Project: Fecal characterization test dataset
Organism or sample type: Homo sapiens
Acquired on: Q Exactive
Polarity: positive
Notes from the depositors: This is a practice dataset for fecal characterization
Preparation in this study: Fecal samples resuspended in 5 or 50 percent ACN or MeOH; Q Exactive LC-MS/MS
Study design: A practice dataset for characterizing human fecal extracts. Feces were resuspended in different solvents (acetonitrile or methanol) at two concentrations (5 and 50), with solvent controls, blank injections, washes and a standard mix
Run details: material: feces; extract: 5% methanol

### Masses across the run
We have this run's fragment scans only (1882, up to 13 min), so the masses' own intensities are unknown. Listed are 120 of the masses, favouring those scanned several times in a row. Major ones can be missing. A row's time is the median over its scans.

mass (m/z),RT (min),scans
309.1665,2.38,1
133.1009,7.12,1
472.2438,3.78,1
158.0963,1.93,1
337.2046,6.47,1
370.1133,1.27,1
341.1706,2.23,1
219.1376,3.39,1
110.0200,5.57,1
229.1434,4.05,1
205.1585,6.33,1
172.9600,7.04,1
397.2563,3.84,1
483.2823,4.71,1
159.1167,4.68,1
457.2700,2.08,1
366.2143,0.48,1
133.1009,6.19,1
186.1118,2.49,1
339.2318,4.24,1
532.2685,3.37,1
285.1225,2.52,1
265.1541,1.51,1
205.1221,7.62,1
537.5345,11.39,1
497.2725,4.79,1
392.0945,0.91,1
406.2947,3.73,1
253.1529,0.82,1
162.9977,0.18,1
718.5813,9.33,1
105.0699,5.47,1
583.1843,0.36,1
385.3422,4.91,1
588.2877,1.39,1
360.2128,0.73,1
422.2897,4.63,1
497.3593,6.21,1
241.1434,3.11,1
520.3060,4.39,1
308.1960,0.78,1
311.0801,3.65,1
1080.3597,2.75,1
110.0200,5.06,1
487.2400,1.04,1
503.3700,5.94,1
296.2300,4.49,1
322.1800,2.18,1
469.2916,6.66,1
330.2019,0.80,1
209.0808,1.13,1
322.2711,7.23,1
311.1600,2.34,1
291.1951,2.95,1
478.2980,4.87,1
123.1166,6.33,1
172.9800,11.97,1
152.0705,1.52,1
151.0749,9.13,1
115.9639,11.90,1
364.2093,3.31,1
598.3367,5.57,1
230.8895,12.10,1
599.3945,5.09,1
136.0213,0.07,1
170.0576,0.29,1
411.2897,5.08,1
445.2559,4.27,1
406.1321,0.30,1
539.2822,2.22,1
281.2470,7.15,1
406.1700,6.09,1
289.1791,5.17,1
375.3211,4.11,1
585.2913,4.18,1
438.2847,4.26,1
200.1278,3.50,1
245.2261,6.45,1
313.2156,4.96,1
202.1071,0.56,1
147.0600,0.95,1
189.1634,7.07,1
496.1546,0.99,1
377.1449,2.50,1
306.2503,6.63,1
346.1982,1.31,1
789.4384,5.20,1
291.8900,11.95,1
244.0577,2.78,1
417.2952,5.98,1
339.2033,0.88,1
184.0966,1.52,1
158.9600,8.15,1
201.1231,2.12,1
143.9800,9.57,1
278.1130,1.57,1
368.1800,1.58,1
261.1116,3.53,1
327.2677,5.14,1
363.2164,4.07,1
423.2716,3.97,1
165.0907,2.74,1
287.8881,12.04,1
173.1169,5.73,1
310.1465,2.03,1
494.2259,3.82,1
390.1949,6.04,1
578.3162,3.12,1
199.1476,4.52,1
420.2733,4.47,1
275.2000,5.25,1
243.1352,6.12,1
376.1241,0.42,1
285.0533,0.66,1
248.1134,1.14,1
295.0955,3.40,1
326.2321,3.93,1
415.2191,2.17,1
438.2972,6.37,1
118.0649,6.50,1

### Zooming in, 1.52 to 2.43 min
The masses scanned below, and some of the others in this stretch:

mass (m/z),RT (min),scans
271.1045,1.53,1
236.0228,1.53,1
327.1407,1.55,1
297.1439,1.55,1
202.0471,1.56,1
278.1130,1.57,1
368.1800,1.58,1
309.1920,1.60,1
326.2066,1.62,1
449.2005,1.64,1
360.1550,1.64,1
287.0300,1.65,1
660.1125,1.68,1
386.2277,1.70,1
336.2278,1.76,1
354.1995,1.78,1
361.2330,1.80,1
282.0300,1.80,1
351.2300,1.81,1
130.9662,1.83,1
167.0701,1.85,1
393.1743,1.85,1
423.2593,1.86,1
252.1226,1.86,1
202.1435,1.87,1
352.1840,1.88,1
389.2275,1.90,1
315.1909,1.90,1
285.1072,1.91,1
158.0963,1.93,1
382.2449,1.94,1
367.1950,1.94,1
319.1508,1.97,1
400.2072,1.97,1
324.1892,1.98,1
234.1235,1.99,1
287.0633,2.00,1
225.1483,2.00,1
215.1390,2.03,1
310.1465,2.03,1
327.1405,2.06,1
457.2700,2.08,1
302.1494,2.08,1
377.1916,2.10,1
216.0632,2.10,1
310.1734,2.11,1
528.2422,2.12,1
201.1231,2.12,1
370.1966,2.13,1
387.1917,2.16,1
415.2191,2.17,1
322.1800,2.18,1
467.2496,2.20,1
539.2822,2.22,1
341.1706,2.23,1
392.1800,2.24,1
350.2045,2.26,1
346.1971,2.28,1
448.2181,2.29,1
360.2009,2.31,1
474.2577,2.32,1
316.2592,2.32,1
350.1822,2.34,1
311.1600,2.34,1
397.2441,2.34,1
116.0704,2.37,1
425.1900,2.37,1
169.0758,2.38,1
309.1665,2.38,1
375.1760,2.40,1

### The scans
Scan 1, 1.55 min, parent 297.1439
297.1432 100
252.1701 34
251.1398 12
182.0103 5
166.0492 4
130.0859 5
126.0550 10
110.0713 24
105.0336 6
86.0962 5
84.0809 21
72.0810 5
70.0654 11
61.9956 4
Best ion formula, uncertain: C14H21N2O5+. This spectrum alone may not be enough to confirm it.
Peak assignments: 297.1432 C14H21N2O5+ (precursor); 251.1398 C13H19N2O3+ (loss of CH2O2); 166.0492 C8H8NO3+ (loss of C6H13NO2); 130.0859 C6H12NO2+ (loss of C8H9NO3); 126.0550 C6H8NO2+ (loss of C8H13NO3); 105.0336 C7H5O+ (loss of C7H16N2O4); 86.0962 C5H12N+; 84.0809 C5H10N+; 72.0810 C4H10N+; 70.0654 C4H8N+

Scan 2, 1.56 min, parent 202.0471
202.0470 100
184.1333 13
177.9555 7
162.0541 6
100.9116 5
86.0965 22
Composition C9H9NNaO3+; not identified further. This ion alone may not settle the call.

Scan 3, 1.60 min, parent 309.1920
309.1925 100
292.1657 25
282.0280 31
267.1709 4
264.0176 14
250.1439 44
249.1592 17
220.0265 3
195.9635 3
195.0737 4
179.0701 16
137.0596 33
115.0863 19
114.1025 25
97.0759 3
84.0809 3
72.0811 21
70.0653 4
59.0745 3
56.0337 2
Ion C15H25N4O3+, likely [M+H]+ of C15H24N4O3; structure open.
Peak assignments: 309.1925 C15H25N4O3+ (precursor); 292.1657 C15H22N3O3+ (loss of NH3); 267.1709 C14H23N2O3+ (loss of CH2N2); 250.1439 C14H20NO3+ (loss of CH5N3); 249.1592 C14H21N2O2+ (loss of CH4N2O); 179.0701 C10H11O3+ (loss of C5H14N4); 137.0596 C8H9O2+ (loss of C7H16N4O); 115.0863 C5H11N2O+ (loss of C10H14N2O2); 114.1025 C5H12N3+ (loss of C10H13NO3); 97.0759 C5H9N2+; 84.0809 C5H10N+; 72.0811 C4H10N+; 70.0653 C4H8N+
Candidates for C15H24N4O3 [M+H]+, with the chance of each: 0.13 COc1cc(CCC(=O)NCCCCNC(=N)N)ccc1O (in silico); 0.07 COc1ccc(CCC(=O)NCCCCNC(=N)N)cc1O (in silico); 0.80 none of these

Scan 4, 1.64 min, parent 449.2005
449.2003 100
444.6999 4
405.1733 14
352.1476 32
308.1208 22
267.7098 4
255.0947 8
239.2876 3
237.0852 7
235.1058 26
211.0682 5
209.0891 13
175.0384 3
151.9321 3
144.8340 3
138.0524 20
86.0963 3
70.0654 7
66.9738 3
Ion C19H30N4NaO7+, likely [M+Na]+ of C19H30N4O7; structure open. Likely class: Polypeptides.
Peak assignments: 449.2003 C19H30N4NaO7+ (precursor); 405.1733 C17H26N4NaO6+ (loss of C2H4O); 352.1476 C14H23N3NaO6+ (loss of C5H7NO); 308.1208 C12H19N3NaO5+ (loss of C7H11NO2); 255.0947 C9H16N2NaO5+ (loss of C10H14N2O2); 237.0852 C9H14N2NaO4+; 235.1058 C10H16N2NaO3+; 209.0891 C8H14N2NaO3+; 175.0384 C10H7O3+; 138.0524 C5H9NNaO2+; 86.0963 C5H12N+; 70.0654 C4H8N+

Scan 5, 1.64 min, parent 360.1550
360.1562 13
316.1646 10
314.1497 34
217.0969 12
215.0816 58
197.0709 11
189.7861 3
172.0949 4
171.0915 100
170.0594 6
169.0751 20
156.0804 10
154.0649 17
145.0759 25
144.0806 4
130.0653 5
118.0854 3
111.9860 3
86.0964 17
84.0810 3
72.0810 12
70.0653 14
Ion C18H22N3O5+, likely [M+H]+ of C18H21N3O5; structure open.
Peak assignments: 360.1562 C18H22N3O5+ (precursor); 316.1646 C17H22N3O3+ (loss of CO2); 314.1497 C17H20N3O3+ (loss of CH2O2); 217.0969 C12H13N2O2+ (loss of C6H9NO3); 215.0816 C12H11N2O2+ (loss of C6H11NO3); 197.0709 C12H9N2O+ (loss of C6H13NO4); 171.0915 C11H11N2+ (loss of C7H11NO5); 170.0594 C11H8NO+ (loss of C7H14N2O4); 169.0751 C11H9N2+ (loss of C7H13NO5); 156.0804 C11H10N+; 154.0649 C11H8N+; 145.0759 C9H9N2+; 130.0653 C9H8N+; 86.0964 C5H12N+; 72.0810 C4H10N+; 70.0653 C4H8N+
Candidates for C18H21N3O5 [M+H]+, with the chance of each: 0.10 CC(C)C(NC(=O)C1Cc2c([nH]c3ccccc23)C(C(=O)O)N1)C(=O)O (in silico); 0.90 none of these

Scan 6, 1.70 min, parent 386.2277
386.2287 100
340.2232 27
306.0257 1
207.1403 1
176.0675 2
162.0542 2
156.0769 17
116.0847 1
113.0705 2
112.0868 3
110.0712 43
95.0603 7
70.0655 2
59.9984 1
Best ion formula, uncertain: C18H32N3O6+. Likely class: Carboxylic acids and derivatives.
Peak assignments: 386.2287 C18H32N3O6+ (precursor); 340.2232 C17H30N3O4+ (loss of CH2O2); 162.0542 C9H8NO2+; 156.0769 C6H10N3O2+; 113.0705 C5H9N2O+; 112.0868 C5H10N3+; 110.0712 C5H8N3+; 95.0603 C5H7N2+; 70.0655 C4H8N+

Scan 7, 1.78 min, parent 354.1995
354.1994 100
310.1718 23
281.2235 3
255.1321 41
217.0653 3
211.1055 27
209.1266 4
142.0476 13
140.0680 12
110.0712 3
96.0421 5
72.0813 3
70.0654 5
Ion C15H29N3NaO5+, likely [M+Na]+ of C15H29N3O5; structure open.
Peak assignments: 354.1994 C15H29N3NaO5+ (precursor); 255.1321 C10H20N2NaO4+ (loss of C5H9NO); 211.1055 C8H16N2NaO3+ (loss of C7H13NO2); 209.1266 C9H18N2NaO2+ (loss of C6H11NO3); 142.0476 C4H9NNaO3+; 140.0680 C5H11NNaO2+; 110.0712 C5H8N3+; 96.0421 C3H7NNaO+; 72.0813 C4H10N+; 70.0654 C4H8N+

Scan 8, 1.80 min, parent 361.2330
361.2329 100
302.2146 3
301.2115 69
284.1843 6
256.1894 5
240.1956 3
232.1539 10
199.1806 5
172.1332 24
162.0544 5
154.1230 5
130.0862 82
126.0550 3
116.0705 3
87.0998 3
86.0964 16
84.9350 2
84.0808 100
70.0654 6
Ion C17H33N2O6+, likely [M+H]+ of C17H32N2O6; structure open. Likely class: Carboxylic acids and derivatives.
Peak assignments: 361.2329 C17H33N2O6+ (precursor); 301.2115 C15H29N2O4+ (loss of C2H4O2); 232.1539 C11H22NO4+ (loss of C6H11NO2); 199.1806 C11H23N2O+ (loss of C6H10O5); 172.1332 C9H18NO2+ (loss of C8H15NO4); 162.0544 C9H8NO2+; 154.1230 C9H16NO+; 130.0862 C6H12NO2+; 86.0964 C5H12N+; 84.0808 C5H10N+; 70.0654 C4H8N+

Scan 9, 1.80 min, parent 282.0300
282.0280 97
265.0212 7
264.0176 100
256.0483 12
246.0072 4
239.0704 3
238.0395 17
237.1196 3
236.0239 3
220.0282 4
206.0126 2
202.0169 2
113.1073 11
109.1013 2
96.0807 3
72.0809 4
Reads as metal adduct ion.

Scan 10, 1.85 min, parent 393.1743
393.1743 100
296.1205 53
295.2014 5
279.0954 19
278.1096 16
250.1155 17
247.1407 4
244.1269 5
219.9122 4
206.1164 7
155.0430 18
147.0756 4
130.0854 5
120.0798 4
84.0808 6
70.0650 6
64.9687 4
Ion C16H26N4NaO6+, likely [M+Na]+ of C16H26N4O6; structure open.
Peak assignments: 393.1743 C16H26N4NaO6+ (precursor); 279.0954 C11H16N2NaO5+ (loss of C5H10N2O); 250.1155 C10H17N3NaO3+ (loss of C6H9NO3); 244.1269 C8H19N3NaO4+ (loss of C8H7NO2); 206.1164 C10H14N4O+•; 155.0430 C4H8N2NaO3+; 147.0756 C5H11N2O3+; 130.0854 C6H12NO2+; 120.0798 C8H10N+; 84.0808 C5H10N+; 70.0650 C4H8N+

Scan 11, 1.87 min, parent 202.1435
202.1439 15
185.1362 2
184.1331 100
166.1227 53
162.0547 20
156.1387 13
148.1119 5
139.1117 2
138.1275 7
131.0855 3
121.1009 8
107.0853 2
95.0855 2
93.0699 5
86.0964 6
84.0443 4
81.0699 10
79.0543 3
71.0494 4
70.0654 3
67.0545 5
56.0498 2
Ion C10H20NO3+, likely [M+H]+ of C10H19NO3; structure open.
Peak assignments: 202.1439 C10H20NO3+ (precursor); 184.1331 C10H18NO2+ (loss of H2O); 166.1227 C10H16NO+ (loss of 2 H2O); 156.1387 C9H18NO+ (loss of CH2O2); 148.1119 C10H14N+ (loss of 3 H2O); 138.1275 C9H16N+ (loss of CH2O2 + H2O); 121.1009 C9H13+; 93.0699 C7H9+; 86.0964 C5H12N+ (loss of C5H8O3); 84.0443 C4H6NO+ (loss of C6H14O2); 81.0699 C6H9+ (loss of C4H11NO3); 71.0494 C4H7O+ (loss of C6H13NO2); 67.0545 C5H7+ (loss of C5H13NO3)
Candidates for C10H19NO3 [M+H]+, with the chance of each: 0.10 10-amino-9-oxodecanoic acid, NCC(=O)CCCCCCCC(=O)O; 0.90 none of these

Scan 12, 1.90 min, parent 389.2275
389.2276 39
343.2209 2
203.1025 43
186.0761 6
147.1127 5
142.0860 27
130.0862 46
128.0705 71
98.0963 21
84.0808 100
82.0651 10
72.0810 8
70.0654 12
Ion C18H33N2O7+, likely [M+H]+ of C18H32N2O7; structure open. Likely class: Carboxylic acids and derivatives.
Peak assignments: 389.2276 C18H33N2O7+ (precursor); 203.1025 C8H15N2O4+ (loss of C10H18O3); 186.0761 C8H12NO4+; 147.1127 C6H15N2O2+; 142.0860 C7H12NO2+; 130.0862 C6H12NO2+; 128.0705 C6H10NO2+; 98.0963 C6H12N+; 84.0808 C5H10N+; 82.0651 C5H8N+; 72.0810 C4H10N+; 70.0654 C4H8N+

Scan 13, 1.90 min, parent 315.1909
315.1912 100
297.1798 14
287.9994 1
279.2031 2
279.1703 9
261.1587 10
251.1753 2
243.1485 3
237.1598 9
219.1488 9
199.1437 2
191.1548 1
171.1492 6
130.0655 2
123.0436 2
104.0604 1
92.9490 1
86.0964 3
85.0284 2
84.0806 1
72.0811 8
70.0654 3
Composition C15H27N2O5+; not identified further.
Peak assignments: 315.1912 C15H27N2O5+ (precursor); 297.1798 C15H25N2O4+ (loss of H2O); 279.1703 C15H23N2O3+ (loss of 2 H2O); 251.1753 C14H23N2O2+ (loss of CH2O2 + H2O); 243.1485 C15H19N2O+; 237.1598 C13H21N2O2+ (loss of C2H6O3); 219.1488 C13H19N2O+; 199.1437 C10H19N2O2+ (loss of C5H8O3); 191.1548 C12H19N2+ (loss of C3H8O5); 171.1492 C9H19N2O+ (loss of C6H8O4); 130.0655 C9H8N+; 123.0436 C7H7O2+ (loss of C8H20N2O3); 86.0964 C5H12N+; 85.0284 C4H5O2+; 84.0806 C5H10N+; 72.0811 C4H10N+; 70.0654 C4H8N+

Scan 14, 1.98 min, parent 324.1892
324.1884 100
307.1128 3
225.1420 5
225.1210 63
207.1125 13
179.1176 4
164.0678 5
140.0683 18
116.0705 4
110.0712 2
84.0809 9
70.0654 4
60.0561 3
Ion C14H27N3NaO4+, likely [M+Na]+ of C14H27N3O4; structure open.
Peak assignments: 324.1884 C14H27N3NaO4+ (precursor); 225.1210 C9H18N2NaO3+ (loss of C5H9NO); 207.1125 C11H15N2O2+; 179.1176 C10H15N2O+; 164.0678 C7H11NNaO2+ (loss of C7H16N2O2); 140.0683 C5H11NNaO2+ (loss of C9H16N2O2); 116.0705 C5H10NO2+; 84.0809 C5H10N+; 70.0654 C4H8N+
Candidates for C14H27N3O4 [M+Na]+, with the chance of each: 0.08 Leu-Ala-Val, CC(C)CC(N)C(=O)NC(C)C(=O)NC(C(=O)O)C(C)C; 0.07 Ile-Ala-Val, CCC(C)C(N)C(=O)NC(C)C(=O)NC(C(=O)O)C(C)C; 0.06 Ala-Leu-Val, CC(C)CC(NC(=O)C(C)N)C(=O)NC(C(=O)O)C(C)C; 0.05 Ala-Ile-Val, CCC(C)C(NC(=O)C(C)N)C(=O)NC(C(=O)O)C(C)C; 0.74 none of these

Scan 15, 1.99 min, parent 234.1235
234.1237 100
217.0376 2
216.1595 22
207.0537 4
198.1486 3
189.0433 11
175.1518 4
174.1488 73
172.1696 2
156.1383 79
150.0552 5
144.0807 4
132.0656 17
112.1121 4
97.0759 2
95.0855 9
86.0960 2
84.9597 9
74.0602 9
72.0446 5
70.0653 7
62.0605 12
Composition C12H16N3O2+; not identified further. This scan alone may not settle the call. Some main peaks are unassigned, so the spectrum may be mixed.

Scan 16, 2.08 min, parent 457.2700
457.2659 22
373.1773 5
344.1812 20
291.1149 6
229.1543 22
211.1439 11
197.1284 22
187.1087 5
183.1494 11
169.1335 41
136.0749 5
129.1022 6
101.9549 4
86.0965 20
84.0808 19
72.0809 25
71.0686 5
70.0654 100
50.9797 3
Low-mass fragments fit 169.1335 C9H17N2O+, 129.1022 C6H13N2O+, 86.0965 C5H12N+, 84.0808 C5H10N+, 72.0809 C4H10N+, 70.0654 C4H8N+. Tentative formulas, best first: C26H37N2O5+, score 0.29. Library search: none.

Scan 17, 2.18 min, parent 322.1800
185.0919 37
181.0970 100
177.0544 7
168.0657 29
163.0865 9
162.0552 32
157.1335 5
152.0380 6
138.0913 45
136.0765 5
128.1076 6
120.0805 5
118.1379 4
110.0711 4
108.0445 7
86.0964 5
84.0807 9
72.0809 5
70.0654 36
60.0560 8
Low-mass fragments fit 138.0913 C8H12NO+, 128.1076 C7H14NO+, 108.0445 C6H6NO+, 84.0807 C5H10N+, 72.0809 C4H10N+, 70.0654 C4H8N+. Formula: undetermined. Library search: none.

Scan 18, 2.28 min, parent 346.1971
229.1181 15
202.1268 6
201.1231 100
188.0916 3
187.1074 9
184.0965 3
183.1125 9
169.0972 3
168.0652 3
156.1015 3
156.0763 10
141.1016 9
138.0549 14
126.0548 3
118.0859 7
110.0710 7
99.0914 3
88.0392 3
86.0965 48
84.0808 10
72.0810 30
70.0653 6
Ion C15H28N3O6+, likely [M+H]+ of C15H27N3O6; structure open.
Peak assignments: 229.1181 C10H17N2O4+ (loss of C5H11NO2); 201.1231 C9H17N2O3+ (loss of C6H11NO3); 187.1074 C8H15N2O3+ (loss of C7H13NO3); 183.1125 C9H15N2O2+ (loss of C6H13NO4); 156.0763 C6H10N3O2+ (loss of C9H18O4); 141.1016 C7H13N2O+; 138.0549 C7H8NO2+; 118.0859 C5H12NO2+; 110.0710 C5H8N3+; 86.0965 C5H12N+; 84.0808 C5H10N+; 72.0810 C4H10N+; 70.0653 C4H8N+
Candidates for C15H27N3O6 [M+H]+, with the chance of each: 0.14 Leu-Asp-Val, CC(C)CC(N)C(=O)NC(CC(=O)O)C(=O)NC(C(=O)O)C(C)C; 0.13 Asp-Leu-Val, CC(C)CC(NC(=O)C(N)CC(=O)O)C(=O)NC(C(=O)O)C(C)C; 0.08 Asp-Ile-Val, CCC(C)C(NC(=O)C(N)CC(=O)O)C(=O)NC(C(=O)O)C(C)C; 0.05 Ile-Asp-Val, CCC(C)C(N)C(=O)NC(CC(=O)O)C(=O)NC(C(=O)O)C(C)C; 0.60 none of these

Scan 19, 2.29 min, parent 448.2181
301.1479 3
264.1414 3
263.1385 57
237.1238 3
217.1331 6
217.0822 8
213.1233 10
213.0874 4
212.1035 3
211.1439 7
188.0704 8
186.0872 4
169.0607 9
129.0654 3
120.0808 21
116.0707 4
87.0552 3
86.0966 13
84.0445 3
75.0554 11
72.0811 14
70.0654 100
Ion C21H30N5O6+, likely [M+H]+ of C21H29N5O6; structure open.
Peak assignments: 263.1385 C14H19N2O3+ (loss of C7H11N3O3); 217.1331 C13H17N2O+; 217.0822 C8H13N2O5+; 213.1233 C10H17N2O3+; 211.1439 C11H19N2O2+; 188.0704 C11H10NO2+; 169.0607 C7H9N2O3+; 120.0808 C8H10N+; 116.0707 C5H10NO2+; 86.0966 C5H12N+; 75.0554 C2H7N2O+; 72.0811 C4H10N+; 70.0654 C4H8N+
Candidates for C21H29N5O6 [M+H]+, with the chance of each: 0.13 CC(NC(=O)C(N)CC(N)=O)C(=O)N1CCCC1C(=O)NC(Cc1ccccc1)C(=O)O (in silico); 0.10 NCC(=O)NC(CCC(N)=O)C(=O)N1CCCC1C(=O)NC(Cc1ccccc1)C(=O)O; 0.77 none of these

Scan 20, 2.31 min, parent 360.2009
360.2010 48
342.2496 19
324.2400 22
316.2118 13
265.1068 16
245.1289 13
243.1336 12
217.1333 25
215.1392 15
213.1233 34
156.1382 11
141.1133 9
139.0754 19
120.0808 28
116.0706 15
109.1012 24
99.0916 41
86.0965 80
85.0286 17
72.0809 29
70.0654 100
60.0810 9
Precursor loses CO2 to 316.2118. Low-mass fragments fit 156.1382 C9H18NO+, 141.1133 C6H13N4+, 139.0754 C8H11O2+, 120.0808 C8H10N+, 116.0706 C5H10NO2+, 109.1012 C8H13+, 99.0916 C5H11N2+, 86.0965 C5H12N+, 85.0286 C4H5O2+, 72.0809 C4H10N+, 70.0654 C4H8N+, 60.0810 C3H10N+. Formula: undetermined. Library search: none.

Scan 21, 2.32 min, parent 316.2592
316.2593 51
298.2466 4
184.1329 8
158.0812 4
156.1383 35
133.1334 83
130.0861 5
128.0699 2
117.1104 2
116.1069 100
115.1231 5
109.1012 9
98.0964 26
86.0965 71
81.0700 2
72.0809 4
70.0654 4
C16H34N3O3+ fits the precursor's mass; [M+H]+ of C16H33N3O3. Structure not assigned.
Peak assignments: 316.2593 C16H34N3O3+ (precursor); 184.1329 C10H18NO2+ (loss of C6H16N2O); 158.0812 C7H12NO3+ (loss of C9H22N2); 156.1383 C9H18NO+ (loss of C7H16N2O2); 133.1334 C6H17N2O+ (loss of C10H17NO2); 130.0861 C6H12NO2+ (loss of C10H22N2O); 116.1069 C6H14NO+; 115.1231 C6H15N2+; 109.1012 C8H13+; 98.0964 C6H12N+; 86.0965 C5H12N+; 72.0809 C4H10N+

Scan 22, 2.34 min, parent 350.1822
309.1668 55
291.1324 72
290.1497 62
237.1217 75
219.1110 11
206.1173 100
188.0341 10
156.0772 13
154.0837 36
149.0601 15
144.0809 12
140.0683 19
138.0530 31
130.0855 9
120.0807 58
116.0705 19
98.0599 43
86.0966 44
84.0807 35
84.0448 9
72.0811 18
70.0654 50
Low-mass fragments fit 144.0809 C10H10N+, 120.0807 C8H10N+, 116.0705 C5H10NO2+, 98.0599 C5H8NO+, 86.0966 C5H12N+, 84.0807 C5H10N+, 84.0448 C4H6NO+, 72.0811 C4H10N+, 70.0654 C4H8N+. Formula: undetermined. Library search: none.

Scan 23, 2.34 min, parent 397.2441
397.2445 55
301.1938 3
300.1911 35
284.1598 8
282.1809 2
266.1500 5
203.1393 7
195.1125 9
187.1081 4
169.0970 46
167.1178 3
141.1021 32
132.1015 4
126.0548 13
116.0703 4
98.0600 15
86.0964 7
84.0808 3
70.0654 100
Ion C19H33N4O5+, likely [M+H]+ of C19H32N4O5; structure open. Likely class: Polypeptides.
Peak assignments: 397.2445 C19H33N4O5+ (precursor); 300.1911 C14H26N3O4+ (loss of C5H7NO); 284.1598 C13H22N3O4+ (loss of C6H11NO); 266.1500 C13H20N3O3+ (loss of C6H13NO2); 203.1393 C9H19N2O3+ (loss of C10H14N2O2); 195.1125 C10H15N2O2+; 187.1081 C8H15N2O3+; 169.0970 C8H13N2O2+; 141.1021 C7H13N2O+; 126.0548 C6H8NO2+; 98.0600 C5H8NO+; 86.0964 C5H12N+; 70.0654 C4H8N+
Candidates for C19H32N4O5 [M+H]+, with the chance of each: 0.06 CC(C)CC(NC(=O)C(C)NC(=O)C1CCCN1C(=O)C1CCCN1)C(=O)O (in silico); 0.05 CCC(C)C(NC(=O)C(C)NC(=O)C1CCCN1C(=O)C1CCCN1)C(=O)O (in silico); 0.89 none of these

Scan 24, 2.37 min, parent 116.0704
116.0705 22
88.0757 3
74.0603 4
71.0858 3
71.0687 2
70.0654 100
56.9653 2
Composition C5H10NO2+; not identified further. Likely class: Carboxylic acids and derivatives. Possibly formed in the source.
Peak assignments: 116.0705 C5H10NO2+ (precursor); 70.0654 C4H8N+ (loss of CH2O2)

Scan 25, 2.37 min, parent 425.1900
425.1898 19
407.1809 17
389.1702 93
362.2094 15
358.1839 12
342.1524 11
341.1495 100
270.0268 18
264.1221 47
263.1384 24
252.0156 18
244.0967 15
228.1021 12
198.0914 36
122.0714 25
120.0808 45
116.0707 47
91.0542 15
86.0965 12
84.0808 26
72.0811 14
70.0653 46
Ion C20H29N2O8+, likely [M+H]+ of C20H28N2O8; structure open. Likely class: Carboxylic acids and derivatives.
Peak assignments: 425.1898 C20H29N2O8+ (precursor); 407.1809 C20H27N2O7+ (loss of H2O); 389.1702 C20H25N2O6+ (loss of 2 H2O); 341.1495 C19H21N2O4+; 264.1221 C14H18NO4+ (loss of C6H11NO4); 263.1384 C14H19N2O3+ (loss of C6H10O5); 244.0967 C14H14NO3+ (loss of C6H15NO5); 228.1021 C14H14NO2+ (loss of C6H15NO6); 198.0914 C13H12NO+; 120.0808 C8H10N+; 116.0707 C5H10NO2+; 91.0542 C7H7+; 86.0965 C5H12N+; 84.0808 C5H10N+; 72.0811 C4H10N+; 70.0653 C4H8N+
Candidates for C20H28N2O8 [M+H]+, with the chance of each: 0.13 O=C(CNC(Cc1ccccc1)C(=O)N1CCCC1C(=O)O)C(O)C(O)C(O)CO (in silico); 0.04 O=C(O)C1CCCN1C(=O)C(Cc1ccccc1)NCC1(O)OC(CO)C(O)C1O (in silico); 0.83 none of these

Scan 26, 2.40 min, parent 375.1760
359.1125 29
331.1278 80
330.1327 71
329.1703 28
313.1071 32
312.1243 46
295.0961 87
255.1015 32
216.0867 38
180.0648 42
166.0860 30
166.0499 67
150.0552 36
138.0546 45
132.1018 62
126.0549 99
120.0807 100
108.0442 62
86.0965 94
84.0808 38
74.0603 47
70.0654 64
Best ion formula, uncertain: C16H27N2O8+.
Peak assignments: 329.1703 C15H25N2O6+ (loss of CH2O2); 216.0867 C9H14NO5+ (loss of C7H13NO3); 180.0648 C9H10NO3+ (loss of C7H17NO5); 166.0860 C9H12NO2+; 166.0499 C8H8NO3+; 150.0552 C8H8NO2+; 138.0546 C7H8NO2+; 132.1018 C6H14NO2+; 126.0549 C6H8NO2+; 120.0807 C8H10N+; 108.0442 C6H6NO+; 86.0965 C5H12N+; 84.0808 C5H10N+; 74.0603 C3H8NO+; 70.0654 C4H8N+
Candidates for C16H26N2O8 [M+H]+, with the chance of each: 0.39 CCOC(=O)C1OC1C(=O)NC(C(=O)NC(C(=O)O)C(C)CC)C(C)O; 0.61 none of these

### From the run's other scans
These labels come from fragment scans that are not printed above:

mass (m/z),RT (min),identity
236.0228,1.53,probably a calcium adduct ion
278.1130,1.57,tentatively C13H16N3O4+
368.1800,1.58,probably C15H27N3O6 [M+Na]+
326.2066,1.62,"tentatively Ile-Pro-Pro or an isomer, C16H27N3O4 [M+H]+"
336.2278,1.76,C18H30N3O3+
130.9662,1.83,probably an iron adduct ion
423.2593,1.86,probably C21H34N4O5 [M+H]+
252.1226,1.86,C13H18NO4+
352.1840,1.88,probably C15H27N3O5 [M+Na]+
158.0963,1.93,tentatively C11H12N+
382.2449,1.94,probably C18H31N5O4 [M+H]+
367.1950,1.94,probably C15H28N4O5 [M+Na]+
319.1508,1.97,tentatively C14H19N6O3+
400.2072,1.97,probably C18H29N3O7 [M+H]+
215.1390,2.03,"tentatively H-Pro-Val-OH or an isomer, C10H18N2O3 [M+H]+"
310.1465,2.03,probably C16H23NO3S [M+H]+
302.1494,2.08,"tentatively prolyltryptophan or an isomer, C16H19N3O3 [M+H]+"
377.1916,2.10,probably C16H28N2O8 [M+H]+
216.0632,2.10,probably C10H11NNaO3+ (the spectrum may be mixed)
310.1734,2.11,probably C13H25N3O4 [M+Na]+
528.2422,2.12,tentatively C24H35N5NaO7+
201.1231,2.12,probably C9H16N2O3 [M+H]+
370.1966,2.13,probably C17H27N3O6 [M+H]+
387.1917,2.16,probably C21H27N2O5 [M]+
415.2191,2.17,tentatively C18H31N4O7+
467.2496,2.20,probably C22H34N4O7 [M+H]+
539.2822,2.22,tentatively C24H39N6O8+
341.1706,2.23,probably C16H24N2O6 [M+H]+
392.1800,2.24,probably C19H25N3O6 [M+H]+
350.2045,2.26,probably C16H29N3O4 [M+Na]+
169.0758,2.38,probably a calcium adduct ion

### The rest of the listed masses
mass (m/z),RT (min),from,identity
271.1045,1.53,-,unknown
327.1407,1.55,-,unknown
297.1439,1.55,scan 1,tentatively C14H21N2O5+
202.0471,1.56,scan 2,probably C9H9NNaO3+
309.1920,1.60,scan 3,probably C15H24N4O3 [M+H]+
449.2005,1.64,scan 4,probably C19H30N4O7 [M+Na]+
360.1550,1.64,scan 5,probably C18H21N3O5 [M+H]+
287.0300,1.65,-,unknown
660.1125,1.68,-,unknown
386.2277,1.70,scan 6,tentatively C18H32N3O6+
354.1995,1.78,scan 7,probably C15H29N3O5 [M+Na]+
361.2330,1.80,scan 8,probably C17H32N2O6 [M+H]+
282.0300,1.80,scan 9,probably a metal adduct ion
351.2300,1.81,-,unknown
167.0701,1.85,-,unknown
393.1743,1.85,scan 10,probably C16H26N4O6 [M+Na]+
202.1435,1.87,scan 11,probably C10H19NO3 [M+H]+
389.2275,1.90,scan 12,probably C18H32N2O7 [M+H]+
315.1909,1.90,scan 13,C15H27N2O5+
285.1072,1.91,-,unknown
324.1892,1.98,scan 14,probably C14H27N3O4 [M+Na]+
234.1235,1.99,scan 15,probably C12H16N3O2+ (the spectrum may be mixed)
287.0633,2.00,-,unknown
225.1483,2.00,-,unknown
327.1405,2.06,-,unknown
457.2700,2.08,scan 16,unknown
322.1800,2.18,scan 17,unknown
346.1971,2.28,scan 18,probably C15H27N3O6 [M+H]+
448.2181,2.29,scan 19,probably C21H29N5O6 [M+H]+
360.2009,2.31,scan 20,unknown
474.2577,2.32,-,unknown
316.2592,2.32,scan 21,probably C16H33N3O3 [M+H]+
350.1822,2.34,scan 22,unknown
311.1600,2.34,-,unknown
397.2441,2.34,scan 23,probably C19H32N4O5 [M+H]+
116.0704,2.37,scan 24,C5H10NO2+
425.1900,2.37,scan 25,probably C20H28N2O8 [M+H]+
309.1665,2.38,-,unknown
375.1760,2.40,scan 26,tentatively C16H27N2O8+